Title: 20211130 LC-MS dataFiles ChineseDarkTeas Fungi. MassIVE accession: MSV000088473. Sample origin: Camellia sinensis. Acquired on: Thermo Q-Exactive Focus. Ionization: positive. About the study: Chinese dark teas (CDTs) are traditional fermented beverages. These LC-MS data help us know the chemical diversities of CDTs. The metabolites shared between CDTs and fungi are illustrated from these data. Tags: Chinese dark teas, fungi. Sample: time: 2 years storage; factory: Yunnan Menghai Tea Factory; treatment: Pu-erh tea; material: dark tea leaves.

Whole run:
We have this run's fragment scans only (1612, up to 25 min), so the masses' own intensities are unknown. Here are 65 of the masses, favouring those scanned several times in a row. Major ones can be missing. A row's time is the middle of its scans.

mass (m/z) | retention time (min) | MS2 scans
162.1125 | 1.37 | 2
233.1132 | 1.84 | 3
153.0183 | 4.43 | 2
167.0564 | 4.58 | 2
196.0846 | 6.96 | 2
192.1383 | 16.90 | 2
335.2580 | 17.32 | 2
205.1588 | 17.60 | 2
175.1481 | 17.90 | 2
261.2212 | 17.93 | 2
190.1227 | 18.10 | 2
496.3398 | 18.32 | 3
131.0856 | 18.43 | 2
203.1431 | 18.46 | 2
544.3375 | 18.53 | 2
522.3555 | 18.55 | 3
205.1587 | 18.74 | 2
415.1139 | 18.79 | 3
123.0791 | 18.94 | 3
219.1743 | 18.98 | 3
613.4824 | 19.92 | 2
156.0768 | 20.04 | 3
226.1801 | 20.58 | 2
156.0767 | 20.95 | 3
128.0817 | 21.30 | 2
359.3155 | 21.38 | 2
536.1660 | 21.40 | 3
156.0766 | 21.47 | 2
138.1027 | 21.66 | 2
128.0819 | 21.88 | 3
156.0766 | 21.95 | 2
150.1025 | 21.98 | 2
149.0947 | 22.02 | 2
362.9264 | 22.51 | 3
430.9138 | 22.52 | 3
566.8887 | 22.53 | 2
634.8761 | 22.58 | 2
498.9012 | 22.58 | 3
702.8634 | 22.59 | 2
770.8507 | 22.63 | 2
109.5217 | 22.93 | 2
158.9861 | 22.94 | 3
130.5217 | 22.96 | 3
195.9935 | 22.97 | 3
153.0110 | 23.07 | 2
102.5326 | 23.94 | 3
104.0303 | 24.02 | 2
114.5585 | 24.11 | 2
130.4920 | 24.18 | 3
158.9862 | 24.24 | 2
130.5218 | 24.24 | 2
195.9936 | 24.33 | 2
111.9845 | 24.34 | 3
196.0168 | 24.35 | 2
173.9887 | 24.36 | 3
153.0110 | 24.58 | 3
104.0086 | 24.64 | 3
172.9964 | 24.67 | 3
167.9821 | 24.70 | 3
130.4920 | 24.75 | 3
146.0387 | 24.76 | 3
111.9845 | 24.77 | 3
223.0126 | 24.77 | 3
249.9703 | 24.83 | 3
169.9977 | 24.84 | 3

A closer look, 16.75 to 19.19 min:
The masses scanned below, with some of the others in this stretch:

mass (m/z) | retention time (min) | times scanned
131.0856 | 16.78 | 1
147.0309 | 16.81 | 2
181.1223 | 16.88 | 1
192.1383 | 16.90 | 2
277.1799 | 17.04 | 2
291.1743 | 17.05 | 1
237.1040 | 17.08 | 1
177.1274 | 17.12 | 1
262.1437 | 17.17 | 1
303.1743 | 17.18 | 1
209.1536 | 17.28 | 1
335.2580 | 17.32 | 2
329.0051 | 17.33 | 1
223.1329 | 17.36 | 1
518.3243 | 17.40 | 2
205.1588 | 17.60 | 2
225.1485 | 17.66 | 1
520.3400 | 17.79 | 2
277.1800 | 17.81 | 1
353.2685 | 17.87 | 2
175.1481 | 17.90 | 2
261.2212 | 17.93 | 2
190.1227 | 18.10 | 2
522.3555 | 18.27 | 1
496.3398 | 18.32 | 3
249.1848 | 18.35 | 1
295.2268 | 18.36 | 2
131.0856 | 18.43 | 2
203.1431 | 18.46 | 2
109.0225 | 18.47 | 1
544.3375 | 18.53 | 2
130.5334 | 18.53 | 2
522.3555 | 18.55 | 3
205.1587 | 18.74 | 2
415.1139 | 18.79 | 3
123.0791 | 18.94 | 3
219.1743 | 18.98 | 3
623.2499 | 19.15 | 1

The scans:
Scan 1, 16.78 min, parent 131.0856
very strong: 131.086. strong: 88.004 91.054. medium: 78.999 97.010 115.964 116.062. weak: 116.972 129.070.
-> Best ion formula, uncertain: C10H11+.

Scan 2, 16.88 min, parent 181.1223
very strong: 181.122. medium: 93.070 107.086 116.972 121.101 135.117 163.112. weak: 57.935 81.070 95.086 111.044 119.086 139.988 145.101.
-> Likely Dihydroactinidiolide, CC1(C)CCCC2(C)OC(=O)C=C12 (C11H16O2, [M+H]+).
Structure candidates for C11H16O2 [M+H]+, most likely first:
  0.86 Dihydroactinidiolide, CC1(C)CCCC2(C)OC(=O)C=C12
  0.14 other
Annotated peaks:
  m/z 181.122 C11H17O2+ (precursor)
  m/z 163.112 C11H15O+ loss of H2O
  m/z 145.101 C11H13+ loss of 2 H2O
  m/z 135.117 C10H15+ loss of CH2O2
  m/z 121.101 C9H13+ loss of C2H4O2
  m/z 119.086 C9H11+ loss of C2H6O2
  m/z 111.044 C6H7O2+ loss of C5H10
  m/z 107.086 C8H11+ loss of C3H6O2
  m/z 95.086 C7H11+ loss of C4H6O2
  m/z 93.070 C7H9+ loss of C4H8O2
  m/z 81.070 C6H9+

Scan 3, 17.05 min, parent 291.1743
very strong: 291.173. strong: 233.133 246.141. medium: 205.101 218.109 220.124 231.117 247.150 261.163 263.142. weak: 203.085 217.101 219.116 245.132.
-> Best ion formula, uncertain: C21H23O+.
Annotated peaks:
  m/z 291.173 C21H23O+ (precursor)
  m/z 263.142 C19H19O+ loss of C2H4
  m/z 246.141 C19H18+•
  m/z 233.133 C18H17+ loss of C3H6O
  m/z 231.117 C18H15+ loss of C3H8O
  m/z 218.109 C17H14+•
  m/z 217.101 C17H13+ loss of C4H10O
  m/z 205.101 C16H13+ loss of C5H10O
  m/z 203.085 C16H11+ loss of C5H12O

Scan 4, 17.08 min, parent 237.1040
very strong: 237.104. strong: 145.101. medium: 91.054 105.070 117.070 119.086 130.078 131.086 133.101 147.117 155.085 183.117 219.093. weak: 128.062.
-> Losses from the precursor: H2O to 219.093. Formula candidates: C14H18ClO+ 0.71; C13H18O2P+ 0.25. Under C14H18ClO+: fragments: 219.093 C14H16Cl+, 183.117 C14H15+, 155.085 C12H11+, 147.117 C11H15+, 145.101 C11H13+, 133.101 C10H13+, 131.086 C10H11+, 119.086 C9H11+, 117.070 C9H9+, 105.070 C8H9+, 91.054 C7H7+. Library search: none.

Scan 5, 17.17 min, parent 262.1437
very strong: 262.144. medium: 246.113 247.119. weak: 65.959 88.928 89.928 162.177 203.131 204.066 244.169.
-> Best ion formula, uncertain: C15H20NO3+.

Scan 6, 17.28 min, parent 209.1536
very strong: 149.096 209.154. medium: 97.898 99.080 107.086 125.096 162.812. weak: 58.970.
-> C13H21O2+; most likely C13H20O2 as [M+H]+. No structure assigned.
Annotated peaks:
  m/z 209.154 C13H21O2+ (precursor)
  m/z 149.096 C10H13O+ loss of C3H8O
  m/z 125.096 C8H13O+ loss of C5H8O
  m/z 107.086 C8H11+
  m/z 99.080 C6H11O+

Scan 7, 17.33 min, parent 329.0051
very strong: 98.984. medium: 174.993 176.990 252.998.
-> Best ion formula, uncertain: C9H19Cl3O4P+. What was isolated is the M+2 isotope of that ion.

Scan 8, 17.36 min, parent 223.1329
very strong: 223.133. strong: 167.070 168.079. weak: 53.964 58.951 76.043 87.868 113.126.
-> C13H19O3+; most likely C13H18O3 as [M+H]+. No structure assigned.
Structure candidates for C13H18O3 [M+H]+, most likely first:
  0.09 3,4-dimethoxy-2-(3-methylbut-3-enyl)phenol, C=C(C)CCc1c(O)ccc(OC)c1OC
  0.06 4,5-dimethoxy-2-(3-methylbut-3-enyl)phenol, C=C(C)CCc1cc(OC)c(OC)cc1O
  0.03 4,5-dimethoxy-2-(3-methylbut-2-enyl)phenol, COc1cc(O)c(CC=C(C)C)cc1OC
  0.82 other
Annotated peaks:
  m/z 223.133 C13H19O3+ (precursor)
  m/z 168.079 C9H12O3+•
  m/z 167.070 C9H11O3+ loss of C4H8

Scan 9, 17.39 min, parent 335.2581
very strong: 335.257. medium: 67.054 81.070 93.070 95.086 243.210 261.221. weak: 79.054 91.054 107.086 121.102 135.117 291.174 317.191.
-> A weak lead: MG 18:3, C21H36O4, [M+H-H2O]+.
Annotated peaks:
  m/z 335.257 C21H35O3+ (precursor)
  m/z 261.221 C18H29O+ loss of C3H6O2
  m/z 135.117 C10H15+
  m/z 121.102 C9H13+
  m/z 107.086 C8H11+
  m/z 95.086 C7H11+
  m/z 93.070 C7H9+
  m/z 91.054 C7H7+
  m/z 81.070 C6H9+
  m/z 79.054 C6H7+
  m/z 67.054 C5H7+

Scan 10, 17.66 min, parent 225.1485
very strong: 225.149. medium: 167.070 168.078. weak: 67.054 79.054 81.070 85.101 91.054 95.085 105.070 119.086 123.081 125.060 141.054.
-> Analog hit: Germicidin A | CCc1c(O)cc(C(C)CC)oc1=O | [M+H]+ | delta +28.0313 | +C2H4. Formula C13H20O3, [M+H]+. The link is tentative.
Annotated peaks:
  m/z 225.149 C13H21O3+ (precursor)
  m/z 168.078 C9H12O3+•
  m/z 167.070 C9H11O3+ loss of C4H10
  m/z 141.054 C7H9O3+ loss of C6H12
  m/z 125.060 C7H9O2+
  m/z 123.081 C8H11O+
  m/z 119.086 C9H11+
  m/z 105.070 C8H9+
  m/z 95.085 C7H11+
  m/z 91.054 C7H7+
  m/z 85.101 C6H13+
  m/z 81.070 C6H9+
  m/z 79.054 C6H7+
  m/z 67.054 C5H7+

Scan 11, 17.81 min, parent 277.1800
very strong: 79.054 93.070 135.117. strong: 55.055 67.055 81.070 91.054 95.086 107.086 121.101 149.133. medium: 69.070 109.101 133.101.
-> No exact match. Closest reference: Oxandrolone, CC12COC(=O)CC1CCC1C2CCC2(C)C1CCC2(C)O ([M+H]+ 307.2268), shifted by -30.0470 (-C2H6). That gives C17H24O3 ([M+H]+). The link is tentative.
Annotated peaks:
  m/z 149.133 C11H17+
  m/z 135.117 C10H15+
  m/z 133.101 C10H13+
  m/z 121.101 C9H13+
  m/z 109.101 C8H13+
  m/z 107.086 C8H11+
  m/z 95.086 C7H11+
  m/z 93.070 C7H9+
  m/z 91.054 C7H7+
  m/z 81.070 C6H9+
  m/z 79.054 C6H7+
  m/z 69.070 C5H9+
  m/z 67.055 C5H7+
  m/z 55.055 C4H7+

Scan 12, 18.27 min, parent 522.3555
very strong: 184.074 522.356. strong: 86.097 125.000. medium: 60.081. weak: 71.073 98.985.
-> Composition C26H53NO7P+; not identified further. Class: Glycerophospholipids.
Annotated peaks:
  m/z 522.356 C26H53NO7P+ (precursor)
  m/z 184.074 C5H15NO4P+
  m/z 125.000 C2H6O4P+
  m/z 98.985 H4O4P+
  m/z 86.097 C5H12N+
  m/z 60.081 C3H10N+

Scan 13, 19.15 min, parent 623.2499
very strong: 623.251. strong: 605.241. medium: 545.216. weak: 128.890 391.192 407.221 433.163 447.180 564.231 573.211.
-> Ion C32H39ClF3N2O5+; neutral C32H38ClF3N2O5, RDBE 13; structure open.
Annotated peaks:
  m/z 623.251 C32H39ClF3N2O5+ (precursor)
  m/z 605.241 C32H37ClF3N2O4+ loss of H2O
  m/z 447.180 C25H27ClF3N2+

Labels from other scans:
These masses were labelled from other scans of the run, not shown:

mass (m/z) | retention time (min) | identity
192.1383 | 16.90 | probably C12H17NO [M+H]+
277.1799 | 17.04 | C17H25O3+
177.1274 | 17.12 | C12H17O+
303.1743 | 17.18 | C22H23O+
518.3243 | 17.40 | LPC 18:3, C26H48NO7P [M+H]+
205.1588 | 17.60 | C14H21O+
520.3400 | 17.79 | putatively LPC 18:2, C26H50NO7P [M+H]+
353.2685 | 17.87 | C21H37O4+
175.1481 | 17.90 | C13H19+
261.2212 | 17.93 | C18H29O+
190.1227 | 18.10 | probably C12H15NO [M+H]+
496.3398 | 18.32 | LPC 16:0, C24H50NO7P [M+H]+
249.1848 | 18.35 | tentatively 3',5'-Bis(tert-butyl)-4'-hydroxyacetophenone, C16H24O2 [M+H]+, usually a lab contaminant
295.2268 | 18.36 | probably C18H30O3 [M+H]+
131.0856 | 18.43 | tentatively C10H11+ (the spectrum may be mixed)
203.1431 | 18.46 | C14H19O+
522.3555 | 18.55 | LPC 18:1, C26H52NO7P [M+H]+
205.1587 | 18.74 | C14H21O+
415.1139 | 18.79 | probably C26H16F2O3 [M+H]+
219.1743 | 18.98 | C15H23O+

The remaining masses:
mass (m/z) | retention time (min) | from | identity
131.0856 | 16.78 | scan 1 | tentatively C10H11+
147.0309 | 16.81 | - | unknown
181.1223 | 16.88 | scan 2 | likely Dihydroactinidiolide, C11H16O2 [M+H]+
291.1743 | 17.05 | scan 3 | tentatively C21H23O+
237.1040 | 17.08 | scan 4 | unknown
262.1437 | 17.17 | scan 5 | tentatively C15H20NO3+
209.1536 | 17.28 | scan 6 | probably C13H20O2 [M+H]+
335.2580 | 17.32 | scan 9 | tentatively MG 18:3, C21H36O4 [M+H-H2O]+
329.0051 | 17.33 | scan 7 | perhaps an isotope peak of C9H19Cl3O4P+
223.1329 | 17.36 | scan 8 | probably C13H18O3 [M+H]+
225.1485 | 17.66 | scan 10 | probably C13H20O3 [M+H]+
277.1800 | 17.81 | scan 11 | probably C17H24O3 [M+H]+
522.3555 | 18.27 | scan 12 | C26H53NO7P+
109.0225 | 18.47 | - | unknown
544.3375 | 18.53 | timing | probably [M+Na]+ of the molecule that gives 522.3555 (LPC 18:1)
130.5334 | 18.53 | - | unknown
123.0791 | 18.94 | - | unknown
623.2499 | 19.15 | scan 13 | C32H39ClF3N2O5+

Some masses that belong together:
- At 18.55 min, 2 masses probably come from one molecule, LPC 18:1 (C26H52NO7P): 522.3555 [M+H]+ and 544.3375 [M+Na]+.